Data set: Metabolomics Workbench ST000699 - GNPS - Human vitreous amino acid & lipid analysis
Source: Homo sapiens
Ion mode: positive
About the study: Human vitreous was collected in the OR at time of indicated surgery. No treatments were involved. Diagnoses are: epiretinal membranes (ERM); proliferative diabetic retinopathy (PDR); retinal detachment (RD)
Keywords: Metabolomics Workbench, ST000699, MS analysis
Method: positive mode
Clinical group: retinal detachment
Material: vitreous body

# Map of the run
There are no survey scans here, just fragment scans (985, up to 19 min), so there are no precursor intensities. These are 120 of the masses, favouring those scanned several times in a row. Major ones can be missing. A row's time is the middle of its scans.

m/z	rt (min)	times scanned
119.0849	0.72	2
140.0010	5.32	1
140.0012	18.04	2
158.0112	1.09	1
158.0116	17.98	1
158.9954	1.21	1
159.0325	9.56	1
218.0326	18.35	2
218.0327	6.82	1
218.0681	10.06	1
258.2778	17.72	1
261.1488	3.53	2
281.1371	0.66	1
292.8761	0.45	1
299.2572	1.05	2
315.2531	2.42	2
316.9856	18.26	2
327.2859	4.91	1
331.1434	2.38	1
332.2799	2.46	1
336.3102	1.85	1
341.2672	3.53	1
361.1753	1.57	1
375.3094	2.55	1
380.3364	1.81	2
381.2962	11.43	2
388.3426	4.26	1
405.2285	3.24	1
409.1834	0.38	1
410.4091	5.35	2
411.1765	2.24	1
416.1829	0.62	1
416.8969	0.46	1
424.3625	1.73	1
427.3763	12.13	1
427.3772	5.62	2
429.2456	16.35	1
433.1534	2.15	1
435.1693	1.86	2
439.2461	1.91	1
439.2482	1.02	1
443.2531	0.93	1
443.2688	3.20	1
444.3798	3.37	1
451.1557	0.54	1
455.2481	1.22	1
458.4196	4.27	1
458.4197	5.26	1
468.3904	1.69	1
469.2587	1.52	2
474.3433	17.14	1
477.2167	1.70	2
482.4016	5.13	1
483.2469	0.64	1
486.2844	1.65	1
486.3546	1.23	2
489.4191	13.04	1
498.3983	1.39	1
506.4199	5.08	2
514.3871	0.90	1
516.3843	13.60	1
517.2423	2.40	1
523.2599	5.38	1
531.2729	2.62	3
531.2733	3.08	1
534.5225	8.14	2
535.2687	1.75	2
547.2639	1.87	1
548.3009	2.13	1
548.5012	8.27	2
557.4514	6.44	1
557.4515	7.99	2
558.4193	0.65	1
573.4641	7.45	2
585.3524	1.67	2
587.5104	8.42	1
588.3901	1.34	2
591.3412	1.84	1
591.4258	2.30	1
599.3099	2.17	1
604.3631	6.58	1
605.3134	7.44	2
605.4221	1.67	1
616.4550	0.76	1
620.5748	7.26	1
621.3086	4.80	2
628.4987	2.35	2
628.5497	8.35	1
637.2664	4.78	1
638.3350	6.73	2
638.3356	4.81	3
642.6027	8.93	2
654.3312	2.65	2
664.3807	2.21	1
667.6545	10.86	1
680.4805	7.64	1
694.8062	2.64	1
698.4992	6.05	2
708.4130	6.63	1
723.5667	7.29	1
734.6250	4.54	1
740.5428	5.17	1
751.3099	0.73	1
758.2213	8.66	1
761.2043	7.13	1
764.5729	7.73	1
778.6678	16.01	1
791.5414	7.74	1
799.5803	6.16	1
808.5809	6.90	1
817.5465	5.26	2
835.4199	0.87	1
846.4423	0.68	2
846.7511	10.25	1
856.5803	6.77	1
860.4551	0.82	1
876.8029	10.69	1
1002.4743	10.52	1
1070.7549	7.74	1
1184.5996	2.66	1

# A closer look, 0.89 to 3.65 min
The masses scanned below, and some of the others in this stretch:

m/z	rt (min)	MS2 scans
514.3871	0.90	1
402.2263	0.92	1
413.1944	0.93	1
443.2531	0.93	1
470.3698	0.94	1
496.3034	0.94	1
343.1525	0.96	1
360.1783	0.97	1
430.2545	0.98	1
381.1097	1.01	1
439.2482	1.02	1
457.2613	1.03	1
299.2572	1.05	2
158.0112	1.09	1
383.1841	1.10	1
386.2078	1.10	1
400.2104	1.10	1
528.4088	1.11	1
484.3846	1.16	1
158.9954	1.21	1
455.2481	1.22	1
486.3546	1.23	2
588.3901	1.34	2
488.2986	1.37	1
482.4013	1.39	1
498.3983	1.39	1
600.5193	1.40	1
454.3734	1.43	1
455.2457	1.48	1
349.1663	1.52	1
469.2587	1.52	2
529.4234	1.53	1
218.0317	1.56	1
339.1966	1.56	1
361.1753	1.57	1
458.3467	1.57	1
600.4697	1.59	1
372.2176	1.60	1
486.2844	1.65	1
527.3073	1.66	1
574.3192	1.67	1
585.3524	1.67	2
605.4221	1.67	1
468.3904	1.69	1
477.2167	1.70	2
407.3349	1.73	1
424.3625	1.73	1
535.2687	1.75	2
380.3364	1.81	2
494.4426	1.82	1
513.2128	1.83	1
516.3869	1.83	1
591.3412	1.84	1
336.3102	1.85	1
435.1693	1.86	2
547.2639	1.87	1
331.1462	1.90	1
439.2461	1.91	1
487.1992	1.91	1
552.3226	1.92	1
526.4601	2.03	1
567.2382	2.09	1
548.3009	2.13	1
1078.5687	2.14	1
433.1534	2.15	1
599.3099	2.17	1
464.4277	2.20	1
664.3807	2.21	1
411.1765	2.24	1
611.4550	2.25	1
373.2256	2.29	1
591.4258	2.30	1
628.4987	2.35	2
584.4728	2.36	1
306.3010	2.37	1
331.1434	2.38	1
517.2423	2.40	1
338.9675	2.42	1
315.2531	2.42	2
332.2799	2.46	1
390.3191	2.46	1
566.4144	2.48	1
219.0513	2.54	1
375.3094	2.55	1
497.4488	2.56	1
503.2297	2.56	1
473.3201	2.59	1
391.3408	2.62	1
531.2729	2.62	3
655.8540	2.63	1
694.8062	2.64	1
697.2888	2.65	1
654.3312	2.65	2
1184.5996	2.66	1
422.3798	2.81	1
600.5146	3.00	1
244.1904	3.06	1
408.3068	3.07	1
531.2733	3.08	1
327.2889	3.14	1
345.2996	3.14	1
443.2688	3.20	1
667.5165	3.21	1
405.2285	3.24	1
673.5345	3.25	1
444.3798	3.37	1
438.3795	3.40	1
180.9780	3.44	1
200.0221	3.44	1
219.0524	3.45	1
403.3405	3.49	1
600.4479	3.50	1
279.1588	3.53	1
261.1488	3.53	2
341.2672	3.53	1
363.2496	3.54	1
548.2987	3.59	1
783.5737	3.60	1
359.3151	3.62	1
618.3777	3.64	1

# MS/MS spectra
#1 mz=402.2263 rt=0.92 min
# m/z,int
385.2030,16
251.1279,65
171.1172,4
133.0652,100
Tentative composition C23H32NO5+. Confidence 0.67.
Peak assignments:
  m/z 385.2030 C23H29O5+ (NH3 lost)
  m/z 251.1279 C14H19O4+ (C9H13NO lost)
  m/z 171.1172 C13H15+
  m/z 133.0652 C9H9O+

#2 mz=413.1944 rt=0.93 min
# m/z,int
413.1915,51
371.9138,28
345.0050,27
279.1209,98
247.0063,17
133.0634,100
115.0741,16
Likely formula C24H28O6 ([M+H]+, ion C24H29O6+). This scan alone may not settle the call. Confidence 0.76.
Peak assignments:
  m/z 413.1915 precursor
  m/z 279.1209 C15H19O5+ (C9H10O lost)
  m/z 133.0634 C9H9O+
  m/z 115.0741 C6H11O2+

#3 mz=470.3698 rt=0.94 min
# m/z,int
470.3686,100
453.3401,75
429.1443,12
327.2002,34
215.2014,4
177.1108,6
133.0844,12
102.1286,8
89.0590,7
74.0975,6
Likely formula C23H48O8 ([M+NH4]+, ion C23H52NO8+). This scan alone may not settle the call. Confidence 0.83.
Candidates for C23H48O8 [M+NH4]+, with the chance of each:
  CCCCCCCCCOCCOCCOCCOCCOCCOCCOCCO: 36%
  not listed: 64%
Peak assignments:
  m/z 470.3686 precursor
  m/z 453.3401 C23H49O8+ (NH3 lost)
  m/z 327.2002 C14H31O8+ (C9H21N lost)
  m/z 215.2014 C13H27O2+
  m/z 177.1108 C8H17O4+
  m/z 133.0844 C6H13O3+
  m/z 89.0590 C4H9O2+

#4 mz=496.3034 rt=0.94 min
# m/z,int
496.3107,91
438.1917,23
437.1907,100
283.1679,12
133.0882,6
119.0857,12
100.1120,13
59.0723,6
Small ions: 119.0857 C9H11+, 100.1120 C6H14N+. No formula scored well. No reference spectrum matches.

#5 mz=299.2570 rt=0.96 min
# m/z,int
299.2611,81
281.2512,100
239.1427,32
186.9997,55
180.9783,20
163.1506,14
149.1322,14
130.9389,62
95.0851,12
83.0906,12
Tentative composition C18H35O3+. Some main peaks are unassigned, so the spectrum may be mixed.

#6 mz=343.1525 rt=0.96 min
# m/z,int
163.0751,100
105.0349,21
Tentatively Di(propylene glycol) dibenzoate, CC(COCC(C)OC(=O)c1ccccc1)OC(=O)c1ccccc1 (C20H22O5, [M+H]+). Confidence 0.69.
Candidates for C20H22O5 [M+H]+, with the chance of each:
  Di(propylene glycol) dibenzoate, CC(COCC(C)OC(=O)c1ccccc1)OC(=O)c1ccccc1: 69%
  2-(2-benzoyloxypropoxy)propyl benzoate, CC(COC(=O)c1ccccc1)OCC(C)OC(=O)c1ccccc1: 9%
  3-(3-benzoyloxypropoxy)propyl benzoate, O=C(OCCCOCCCOC(=O)c1ccccc1)c1ccccc1: 8%
  2-(1-benzoyloxypropan-2-yloxy)propyl benzoate, CC(COC(=O)c1ccccc1)OC(C)COC(=O)c1ccccc1: 8%
  not listed: 6%
Peak assignments:
  m/z 163.0751 C10H11O2+ (C10H12O3 lost)
  m/z 105.0349 C7H5O+

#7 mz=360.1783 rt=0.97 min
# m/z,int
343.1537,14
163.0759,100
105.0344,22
Appears at about the same time as scan 6, and the two masses fit one molecule, C20H22O5, as [M+H]+ there and [M+NH4]+ here. [M+NH4]+ of C20H22O5; a weak lead is Di(propylene glycol) dibenzoate, CC(COCC(C)OC(=O)c1ccccc1)OC(=O)c1ccccc1 or something close to it. Confidence 0.58.
Candidates for C20H22O5 [M+NH4]+, with the chance of each:
  Di(propylene glycol) dibenzoate, CC(COCC(C)OC(=O)c1ccccc1)OC(=O)c1ccccc1: 40%
  3-(3-benzoyloxypropoxy)propyl benzoate, O=C(OCCCOCCCOC(=O)c1ccccc1)c1ccccc1: 8%
  2-(2-benzoyloxypropoxy)propyl benzoate, CC(COC(=O)c1ccccc1)OCC(C)OC(=O)c1ccccc1: 4%
  2-(1-benzoyloxypropan-2-yloxy)propyl benzoate, CC(COC(=O)c1ccccc1)OC(C)COC(=O)c1ccccc1: 3%
  not listed: 45%
Peak assignments:
  m/z 343.1537 C20H23O5+ (NH3 lost)
  m/z 163.0759 C10H11O2+ (C10H15NO3 lost)
  m/z 105.0344 C7H5O+

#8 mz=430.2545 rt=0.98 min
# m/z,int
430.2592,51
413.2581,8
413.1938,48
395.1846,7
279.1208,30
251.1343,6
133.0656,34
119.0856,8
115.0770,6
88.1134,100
Small ions: 115.0770 C6H11O2+, 88.1134 C5H14N+. No formula scored well. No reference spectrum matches.

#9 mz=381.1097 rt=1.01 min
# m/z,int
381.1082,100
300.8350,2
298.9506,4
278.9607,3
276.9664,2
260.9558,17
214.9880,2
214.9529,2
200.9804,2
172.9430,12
Comes out with scan 6, and the two masses fit one molecule, C20H22O5, as [M+H]+ there and [M+K]+ here. So this ion is probably C20H22KO5+.

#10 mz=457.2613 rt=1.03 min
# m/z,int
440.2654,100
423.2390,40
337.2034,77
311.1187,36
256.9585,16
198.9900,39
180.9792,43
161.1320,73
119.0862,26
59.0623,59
Small ions: 119.0862 C9H11+. No formula scored well. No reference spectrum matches.

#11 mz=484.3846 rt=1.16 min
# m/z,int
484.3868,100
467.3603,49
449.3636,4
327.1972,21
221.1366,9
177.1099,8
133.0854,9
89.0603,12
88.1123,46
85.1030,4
The ion is C24H54NO8+. Confidence 0.97.
Peak assignments:
  m/z 484.3868 precursor
  m/z 467.3603 C24H51O8+ (NH3 lost)
  m/z 221.1366 C10H21O5+
  m/z 133.0854 C6H13O3+
  m/z 89.0603 C4H9O2+

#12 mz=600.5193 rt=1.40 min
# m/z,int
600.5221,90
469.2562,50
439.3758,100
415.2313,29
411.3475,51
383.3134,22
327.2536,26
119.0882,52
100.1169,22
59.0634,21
Tentative composition C35H70NO6+.

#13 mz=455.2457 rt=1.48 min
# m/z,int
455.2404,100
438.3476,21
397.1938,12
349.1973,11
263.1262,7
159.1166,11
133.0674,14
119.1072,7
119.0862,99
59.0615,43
Small ions: 119.1072 C6H15O2+, 119.0862 C9H11+, 59.0615 C2H7N2+. No formula scored well. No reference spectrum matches.

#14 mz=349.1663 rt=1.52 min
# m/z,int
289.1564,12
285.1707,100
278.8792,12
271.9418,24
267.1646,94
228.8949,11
Formula candidates: C18H26N2O3P+ 0.09. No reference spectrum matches.

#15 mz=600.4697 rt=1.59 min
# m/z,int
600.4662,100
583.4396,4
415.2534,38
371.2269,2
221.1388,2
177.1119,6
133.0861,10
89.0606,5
[M+NH4]+ of C30H62O10; probably Polidocanol, CCCCCCCCCCCCOCCOCCOCCOCCOCCOCCOCCOCCOCCO or a near isomer. Confidence 0.85.
Peak assignments:
  m/z 600.4662 precursor
  m/z 583.4396 C30H63O10+ (NH3 lost)
  m/z 415.2534 C18H39O10+ (C12H27N lost)
  m/z 371.2269 C16H35O9+
  m/z 221.1388 C10H21O5+
  m/z 177.1119 C8H17O4+
  m/z 133.0861 C6H13O3+
  m/z 89.0606 C4H9O2+

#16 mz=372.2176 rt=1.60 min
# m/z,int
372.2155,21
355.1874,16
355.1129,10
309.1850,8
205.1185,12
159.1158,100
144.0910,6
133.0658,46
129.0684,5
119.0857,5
Likely formula C22H26O4 ([M+NH4]+, ion C22H30NO4+). Confidence 0.94.
Peak assignments:
  m/z 372.2155 precursor
  m/z 355.1874 C22H27O4+ (NH3 lost)
  m/z 309.1850 C21H25O2+ (CH5NO2 lost)
  m/z 159.1158 C12H15+
  m/z 133.0658 C9H9O+
  m/z 129.0684 C10H9+
  m/z 119.0857 C9H11+

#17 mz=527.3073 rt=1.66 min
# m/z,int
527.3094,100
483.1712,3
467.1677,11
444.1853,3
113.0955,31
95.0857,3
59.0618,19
Tentative composition C30H43N2O6+. Another ion of the same compound would help confirm this. Confidence 0.59.
Peak assignments:
  m/z 527.3094 precursor
  m/z 113.0955 C7H13O+
  m/z 95.0857 C7H11+
  m/z 59.0618 C2H7N2+

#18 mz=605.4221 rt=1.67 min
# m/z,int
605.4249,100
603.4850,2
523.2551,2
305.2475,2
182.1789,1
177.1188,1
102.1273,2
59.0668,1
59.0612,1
Comes out with scan 15, and the two masses fit one molecule, C30H62O10, as [M+NH4]+ there and [M+Na]+ here. So this ion is probably C30H62NaO10+.

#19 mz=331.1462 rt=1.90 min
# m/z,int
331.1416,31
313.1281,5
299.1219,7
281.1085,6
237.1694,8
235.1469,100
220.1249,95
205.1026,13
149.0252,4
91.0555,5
Formula candidates: C18H23N2O2S+ 0.26. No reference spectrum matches.

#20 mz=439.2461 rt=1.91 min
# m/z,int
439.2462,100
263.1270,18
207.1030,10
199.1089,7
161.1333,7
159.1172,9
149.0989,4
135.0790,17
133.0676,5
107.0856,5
Small ions: 161.1333 C12H17+, 159.1172 C12H15+. No formula scored well. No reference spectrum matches.

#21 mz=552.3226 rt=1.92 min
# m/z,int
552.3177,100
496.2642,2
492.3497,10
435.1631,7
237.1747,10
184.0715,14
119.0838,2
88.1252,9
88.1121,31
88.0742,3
Small ions: 88.1121 C5H14N+, 88.0742 C4H10NO+. No formula scored well. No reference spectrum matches.

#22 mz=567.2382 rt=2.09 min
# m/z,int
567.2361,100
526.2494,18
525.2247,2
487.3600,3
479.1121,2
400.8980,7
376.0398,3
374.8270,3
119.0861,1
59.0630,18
Precursor loses C2H2O to 525.2247. Small ions: 119.0861 C9H11+. No formula scored well. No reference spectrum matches.

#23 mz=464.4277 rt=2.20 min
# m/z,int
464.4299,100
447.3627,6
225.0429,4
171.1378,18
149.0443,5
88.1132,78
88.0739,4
Small ions: 88.1132 C5H14N+. Formula candidates: C33H54N+ 0.20. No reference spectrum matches.

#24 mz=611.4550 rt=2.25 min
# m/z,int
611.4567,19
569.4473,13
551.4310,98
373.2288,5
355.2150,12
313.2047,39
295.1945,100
Precursor loses C2H2O to 569.4473, C2H4O2 to 551.4310. No formula scored well. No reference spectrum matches.

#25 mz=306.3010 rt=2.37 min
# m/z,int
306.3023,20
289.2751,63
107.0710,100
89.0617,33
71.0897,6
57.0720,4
Likely formula C17H36O3 ([M+NH4]+, ion C17H40NO3+). Confidence 0.95. Class: Organooxygen compounds.
Candidates for C17H36O3 [M+NH4]+, with the chance of each:
  2-(2-tridecoxyethoxy)ethanol, CCCCCCCCCCCCCOCCOCCO: 44%
  2-[2-(11-methyldodecoxy)ethoxy]ethanol, CC(C)CCCCCCCCCCOCCOCCO: 3%
  not listed: 53%
Peak assignments:
  m/z 306.3023 precursor
  m/z 289.2751 C17H37O3+ (NH3 lost)
  m/z 107.0710 C4H11O3+ (C13H29N lost)

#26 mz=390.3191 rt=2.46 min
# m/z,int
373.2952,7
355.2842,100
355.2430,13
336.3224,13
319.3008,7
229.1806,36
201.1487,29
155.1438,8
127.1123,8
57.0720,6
Tentative composition C21H44NO5+.
Peak assignments:
  m/z 373.2952 C21H41O5+ (NH3 lost)
  m/z 355.2842 C21H39O4+ (H2O + NH3 lost)
  m/z 229.1806 C13H25O3+ (C8H19NO2 lost)
  m/z 201.1487 C11H21O3+ (C10H23NO2 lost)
  m/z 155.1438 C10H19O+
  m/z 127.1123 C8H15O+

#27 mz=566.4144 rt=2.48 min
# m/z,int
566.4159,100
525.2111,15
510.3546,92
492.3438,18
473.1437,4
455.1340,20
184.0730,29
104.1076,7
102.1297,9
lysophosphatidylcholine; LPC 21:0; C29H60NO7P; [M+H]+.
Peak assignments:
  m/z 566.4159 precursor
  m/z 510.3546 C25H53NO7P+ (C4H8 lost)
  m/z 492.3438 C25H51NO6P+ (C4H10O lost)
  m/z 184.0730 C5H15NO4P+
  m/z 104.1076 C5H14NO+

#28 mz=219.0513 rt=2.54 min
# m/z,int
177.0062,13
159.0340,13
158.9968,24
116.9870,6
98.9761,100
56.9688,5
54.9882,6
Reads as metal adduct ion. Confidence 0.60.

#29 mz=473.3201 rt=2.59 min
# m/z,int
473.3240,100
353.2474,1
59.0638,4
Tentative composition C24H50KO6+. Another ion of the same compound would help confirm this.

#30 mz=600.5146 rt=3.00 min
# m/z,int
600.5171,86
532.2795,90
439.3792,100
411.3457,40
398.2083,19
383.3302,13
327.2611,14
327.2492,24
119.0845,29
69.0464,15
Tentative composition C35H70NO6+.

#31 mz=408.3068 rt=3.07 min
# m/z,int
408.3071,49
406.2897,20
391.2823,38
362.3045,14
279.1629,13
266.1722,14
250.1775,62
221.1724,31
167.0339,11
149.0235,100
The ion is C24H42NO4+. Confidence 0.99. Class: Benzene and substituted derivatives.
Peak assignments:
  m/z 408.3071 precursor
  m/z 391.2823 C24H39O4+ (NH3 lost)
  m/z 362.3045 C23H40NO2+ (CH2O2 lost)
  m/z 250.1775 C15H24NO2+ (C9H18O2 lost)
  m/z 221.1724 C11H25O4+ (C13H17N lost)
  m/z 167.0339 C8H7O4+
  m/z 149.0235 C8H5O3+

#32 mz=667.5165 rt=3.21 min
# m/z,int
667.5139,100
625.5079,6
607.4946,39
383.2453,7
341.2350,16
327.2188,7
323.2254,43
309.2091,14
Precursor loses C2H2O to 625.5079, C2H4O2 to 607.4946. Formula candidates: C38H72N2O5P+ 0.08. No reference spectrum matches.

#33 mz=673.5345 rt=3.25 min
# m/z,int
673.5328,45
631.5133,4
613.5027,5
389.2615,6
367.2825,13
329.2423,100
Formula candidates: C37H73N2O8+ 0.17. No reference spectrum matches.

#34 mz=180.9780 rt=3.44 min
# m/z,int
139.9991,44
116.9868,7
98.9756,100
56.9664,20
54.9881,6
Reads as inorganic or metal-containing ion. Confidence 0.80.

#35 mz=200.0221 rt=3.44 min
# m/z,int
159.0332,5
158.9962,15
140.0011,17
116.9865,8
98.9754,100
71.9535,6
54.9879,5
Likely calcium adduct ion: CaC6H10NO4+. Confidence 0.80.

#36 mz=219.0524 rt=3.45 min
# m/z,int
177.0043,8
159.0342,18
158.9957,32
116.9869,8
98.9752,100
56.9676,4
Reads as metal adduct ion. Confidence 0.60.

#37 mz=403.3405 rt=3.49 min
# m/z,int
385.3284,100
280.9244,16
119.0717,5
Likely formula C23H46O5 ([M+H]+, ion C23H47O5+). This scan alone may not settle the call. Confidence 0.90.
Candidates for C23H46O5 [M+H]+, with the chance of each:
  [3-hydroxy-2,2-bis(hydroxymethyl)propyl] octadecanoate, CCCCCCCCCCCCCCCCCC(=O)OCC(CO)(CO)CO: 18%
  CC(CCC(C(=O)OCC(CO)(CO)CO)C(C)CC(C)(C)C)CC(C)(C)C: 5%
  not listed: 77%
Peak assignments:
  m/z 385.3284 C23H45O4+ (H2O lost)
  m/z 119.0717 C5H11O3+

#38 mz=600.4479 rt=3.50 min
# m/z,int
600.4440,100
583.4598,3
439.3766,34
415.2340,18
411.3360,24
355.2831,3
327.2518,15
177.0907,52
Formula candidates: C33H62NO8+ 0.38. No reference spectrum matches.

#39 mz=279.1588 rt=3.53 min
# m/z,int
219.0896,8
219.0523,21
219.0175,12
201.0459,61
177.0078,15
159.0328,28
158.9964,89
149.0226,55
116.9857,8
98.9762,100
Likely calcium adduct ion: CaC10H27N2O4+. Confidence 0.73.

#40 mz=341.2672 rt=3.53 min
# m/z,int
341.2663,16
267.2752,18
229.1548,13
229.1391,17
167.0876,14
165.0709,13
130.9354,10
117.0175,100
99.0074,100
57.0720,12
Likely formula C20H36O4 ([M+H]+, ion C20H37O4+). This scan alone may not settle the call. Confidence 0.78.
Candidates for C20H36O4 [M+H]+, with the chance of each:
  Bis(2-ethylhexyl), CCCCC(CC)COC(=O)C=CC(=O)OCC(CC)CCCC: 21%
  2-Butenedioic acid (2Z)-, dioctyl ester, CCCCCCCCOC(=O)C=CC(=O)OCCCCCCCC: 7%
  4-hexadecoxy-4-oxobut-2-enoic acid, CCCCCCCCCCCCCCCCOC(=O)C=CC(=O)O: 3%
  bis(6-methylheptyl) (Z)-but-2-enedioate, CC(C)CCCCCOC(=O)C=CC(=O)OCCCCCC(C)C: 3%
  not listed: 66%
Peak assignments:
  m/z 341.2663 precursor
  m/z 117.0175 C4H5O4+
  m/z 99.0074 C4H3O3+

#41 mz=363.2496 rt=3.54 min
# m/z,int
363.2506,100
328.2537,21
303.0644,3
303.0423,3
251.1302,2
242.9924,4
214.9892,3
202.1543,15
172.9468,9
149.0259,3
Appears at about the same time as scan 40, and the two masses fit one molecule, C20H36O4, as [M+H]+ there and [M+Na]+ here. The ion is then C20H36NaO4+.

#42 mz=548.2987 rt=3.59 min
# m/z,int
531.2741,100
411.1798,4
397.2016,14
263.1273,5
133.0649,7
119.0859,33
Likely formula C33H38O6 ([M+NH4]+, ion C33H42NO6+). Confidence 0.90.
Peak assignments:
  m/z 531.2741 C33H39O6+ (NH3 lost)
  m/z 411.1798 C24H27O6+ (C9H15N lost)
  m/z 397.2016 C24H29O5+ (C9H13NO lost)
  m/z 263.1273 C15H19O4+
  m/z 133.0649 C9H9O+
  m/z 119.0859 C9H11+

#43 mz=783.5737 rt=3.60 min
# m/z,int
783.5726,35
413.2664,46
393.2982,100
Likely formula C46H80O8 ([M+Na]+, ion C46H80NaO8+). Confidence 0.83.

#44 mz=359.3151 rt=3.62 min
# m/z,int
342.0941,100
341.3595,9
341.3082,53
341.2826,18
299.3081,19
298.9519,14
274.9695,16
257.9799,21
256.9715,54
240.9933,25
The ion is C21H43O4+. This scan alone may not settle the call.

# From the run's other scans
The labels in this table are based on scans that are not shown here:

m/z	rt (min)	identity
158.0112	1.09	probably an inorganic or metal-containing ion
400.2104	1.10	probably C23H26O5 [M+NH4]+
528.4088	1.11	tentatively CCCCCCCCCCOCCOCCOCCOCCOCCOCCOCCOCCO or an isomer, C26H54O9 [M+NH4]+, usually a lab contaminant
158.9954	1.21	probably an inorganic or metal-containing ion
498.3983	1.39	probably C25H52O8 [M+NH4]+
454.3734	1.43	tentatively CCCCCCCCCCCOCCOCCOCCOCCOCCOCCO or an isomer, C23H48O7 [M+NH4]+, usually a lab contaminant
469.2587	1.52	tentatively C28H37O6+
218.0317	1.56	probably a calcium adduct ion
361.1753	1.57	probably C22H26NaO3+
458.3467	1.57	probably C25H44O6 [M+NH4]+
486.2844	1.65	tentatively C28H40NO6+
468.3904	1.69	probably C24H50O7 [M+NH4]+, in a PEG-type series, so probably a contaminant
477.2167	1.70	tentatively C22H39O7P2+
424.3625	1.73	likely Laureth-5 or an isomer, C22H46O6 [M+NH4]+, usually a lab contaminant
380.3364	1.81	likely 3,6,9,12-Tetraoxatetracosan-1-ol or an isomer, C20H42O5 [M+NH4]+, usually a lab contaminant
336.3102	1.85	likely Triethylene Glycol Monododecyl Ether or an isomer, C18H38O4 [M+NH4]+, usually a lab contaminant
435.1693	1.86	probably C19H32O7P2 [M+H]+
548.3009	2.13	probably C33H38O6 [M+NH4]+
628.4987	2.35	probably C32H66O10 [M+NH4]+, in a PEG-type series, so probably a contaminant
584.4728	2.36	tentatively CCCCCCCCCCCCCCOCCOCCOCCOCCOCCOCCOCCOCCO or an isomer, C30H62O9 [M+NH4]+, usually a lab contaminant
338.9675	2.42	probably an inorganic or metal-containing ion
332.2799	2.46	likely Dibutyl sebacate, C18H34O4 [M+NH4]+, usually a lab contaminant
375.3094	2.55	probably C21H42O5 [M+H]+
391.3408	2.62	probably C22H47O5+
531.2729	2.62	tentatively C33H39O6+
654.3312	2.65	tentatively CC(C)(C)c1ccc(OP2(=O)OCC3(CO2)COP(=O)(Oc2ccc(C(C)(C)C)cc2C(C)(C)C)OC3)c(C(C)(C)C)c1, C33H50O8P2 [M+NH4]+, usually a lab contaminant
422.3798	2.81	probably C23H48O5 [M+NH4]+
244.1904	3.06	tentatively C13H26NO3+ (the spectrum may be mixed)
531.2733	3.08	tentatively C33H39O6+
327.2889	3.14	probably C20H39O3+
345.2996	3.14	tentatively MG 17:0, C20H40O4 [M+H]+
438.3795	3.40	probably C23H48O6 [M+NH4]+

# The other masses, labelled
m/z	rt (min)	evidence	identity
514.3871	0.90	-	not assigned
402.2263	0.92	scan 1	tentatively C23H32NO5+
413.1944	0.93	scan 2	probably C24H28O6 [M+H]+
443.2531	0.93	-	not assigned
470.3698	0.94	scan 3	probably C23H48O8 [M+NH4]+
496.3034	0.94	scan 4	not assigned
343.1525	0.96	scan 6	tentatively Di(propylene glycol) dibenzoate, C20H22O5 [M+H]+, usually a lab contaminant
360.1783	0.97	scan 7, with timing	probably [M+NH4]+ of the molecule that gives 343.1525 (tentatively Di(propylene glycol) dibenzoate), usually a lab contaminant
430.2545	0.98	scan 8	not assigned
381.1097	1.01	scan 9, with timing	probably [M+K]+ of the molecule that gives 343.1525 (tentatively Di(propylene glycol) dibenzoate), usually a lab contaminant
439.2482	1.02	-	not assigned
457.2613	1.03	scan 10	not assigned
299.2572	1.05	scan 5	tentatively C18H35O3+ (the spectrum may be mixed)
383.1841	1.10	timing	probably [M+H]+ of the molecule that gives 400.2104 (C23H26O5)
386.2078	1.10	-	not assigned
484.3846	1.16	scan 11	C24H54NO8+
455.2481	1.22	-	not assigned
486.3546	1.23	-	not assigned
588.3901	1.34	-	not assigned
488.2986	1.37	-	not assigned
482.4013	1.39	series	likely a PEG-type polymer or detergent, one of a series 44.026 Da apart in neutral mass
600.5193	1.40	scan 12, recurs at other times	tentatively C35H70NO6+ (perhaps background, or a peak's tail)
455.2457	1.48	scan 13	not assigned
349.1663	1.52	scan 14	not assigned
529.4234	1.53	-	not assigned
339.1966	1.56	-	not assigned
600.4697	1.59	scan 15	likely Polidocanol or an isomer, C30H62O10 [M+NH4]+, usually a lab contaminant
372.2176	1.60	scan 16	probably C22H26O4 [M+NH4]+
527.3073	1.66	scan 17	tentatively C30H43N2O6+
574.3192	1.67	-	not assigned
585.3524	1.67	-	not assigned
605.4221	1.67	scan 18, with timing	probably [M+Na]+ of the molecule that gives 600.4697 (likely Polidocanol or an isomer), usually a lab contaminant
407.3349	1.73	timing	probably [M+H]+ of the molecule that gives 424.3625 (likely Laureth-5 or an isomer), usually a lab contaminant
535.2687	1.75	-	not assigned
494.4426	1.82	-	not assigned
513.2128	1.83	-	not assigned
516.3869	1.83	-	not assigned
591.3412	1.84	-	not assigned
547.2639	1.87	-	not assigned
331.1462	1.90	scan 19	not assigned
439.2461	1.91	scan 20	not assigned
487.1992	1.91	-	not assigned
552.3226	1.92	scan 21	not assigned
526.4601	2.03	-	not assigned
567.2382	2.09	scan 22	not assigned
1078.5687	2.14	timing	probably [2M+NH4]+ of the molecule that gives 548.3009 (C33H38O6)
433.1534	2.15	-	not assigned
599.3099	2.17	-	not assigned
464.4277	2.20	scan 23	not assigned
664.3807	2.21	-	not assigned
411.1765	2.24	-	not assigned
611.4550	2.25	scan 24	not assigned
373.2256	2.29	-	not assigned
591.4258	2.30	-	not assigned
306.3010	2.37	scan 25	probably C17H36O3 [M+NH4]+, in a PEG-type series, so probably a contaminant
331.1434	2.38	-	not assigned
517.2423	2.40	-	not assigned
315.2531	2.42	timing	probably [M+H]+ of the molecule that gives 332.2799 (likely Dibutyl sebacate), usually a lab contaminant
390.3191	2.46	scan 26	tentatively C21H44NO5+
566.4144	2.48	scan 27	LPC 21:0, C29H60NO7P [M+H]+
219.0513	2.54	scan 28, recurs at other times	probably a metal adduct ion (perhaps background, or a peak's tail)
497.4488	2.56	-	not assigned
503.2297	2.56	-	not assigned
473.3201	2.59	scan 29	tentatively C24H50KO6+
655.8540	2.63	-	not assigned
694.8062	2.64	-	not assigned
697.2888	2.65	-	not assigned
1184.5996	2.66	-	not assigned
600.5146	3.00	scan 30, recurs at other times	tentatively C35H70NO6+ (perhaps background, or a peak's tail)
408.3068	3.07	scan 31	C24H42NO4+
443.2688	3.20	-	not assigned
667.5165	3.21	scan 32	not assigned
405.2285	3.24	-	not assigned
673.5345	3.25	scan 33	not assigned
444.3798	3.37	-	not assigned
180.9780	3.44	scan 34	probably an inorganic or metal-containing ion
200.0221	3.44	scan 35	probably a calcium adduct ion
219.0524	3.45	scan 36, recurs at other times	probably a metal adduct ion (perhaps background, or a peak's tail)
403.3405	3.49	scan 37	probably C23H46O5 [M+H]+
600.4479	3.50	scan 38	not assigned
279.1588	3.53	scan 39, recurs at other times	probably a calcium adduct ion (perhaps background, or a peak's tail)
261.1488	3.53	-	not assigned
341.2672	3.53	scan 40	probably C20H36O4 [M+H]+
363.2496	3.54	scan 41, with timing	probably [M+Na]+ of the molecule that gives 341.2672 (C20H36O4)
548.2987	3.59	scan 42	probably C33H38O6 [M+NH4]+
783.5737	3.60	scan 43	probably C46H80O8 [M+Na]+
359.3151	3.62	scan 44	probably C21H43O4+
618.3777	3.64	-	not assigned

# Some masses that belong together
- At 0.96 min, 3 masses probably come from one molecule, tentatively Di(propylene glycol) dibenzoate (C20H22O5), usually a lab contaminant: 343.1525 [M+H]+, 360.1783 [M+NH4]+ and 381.1097 [M+K]+.
- At 1.10 min, 2 masses probably come from one molecule, C23H26O5: 400.2104 [M+NH4]+ and 383.1841 [M+H]+.
- At 1.59 min, 2 masses probably come from one molecule, likely Polidocanol or an isomer (C30H62O10), usually a lab contaminant: 600.4697 [M+NH4]+ and 605.4221 [M+Na]+.
- At 1.73 min, 2 masses probably come from one molecule, likely Laureth-5 or an isomer (C22H46O6), usually a lab contaminant: 424.3625 [M+NH4]+ and 407.3349 [M+H]+.
- At 2.13 min, 2 masses probably come from one molecule, C33H38O6: 548.3009 [M+NH4]+ and 1078.5687 [2M+NH4]+.
- At 2.46 min, 2 masses probably come from one molecule, likely Dibutyl sebacate (C18H34O4), usually a lab contaminant: 332.2799 [M+NH4]+ and 315.2531 [M+H]+.
- At 3.53 min, 2 masses probably come from one molecule, C20H36O4: 341.2672 [M+H]+ and 363.2496 [M+Na]+.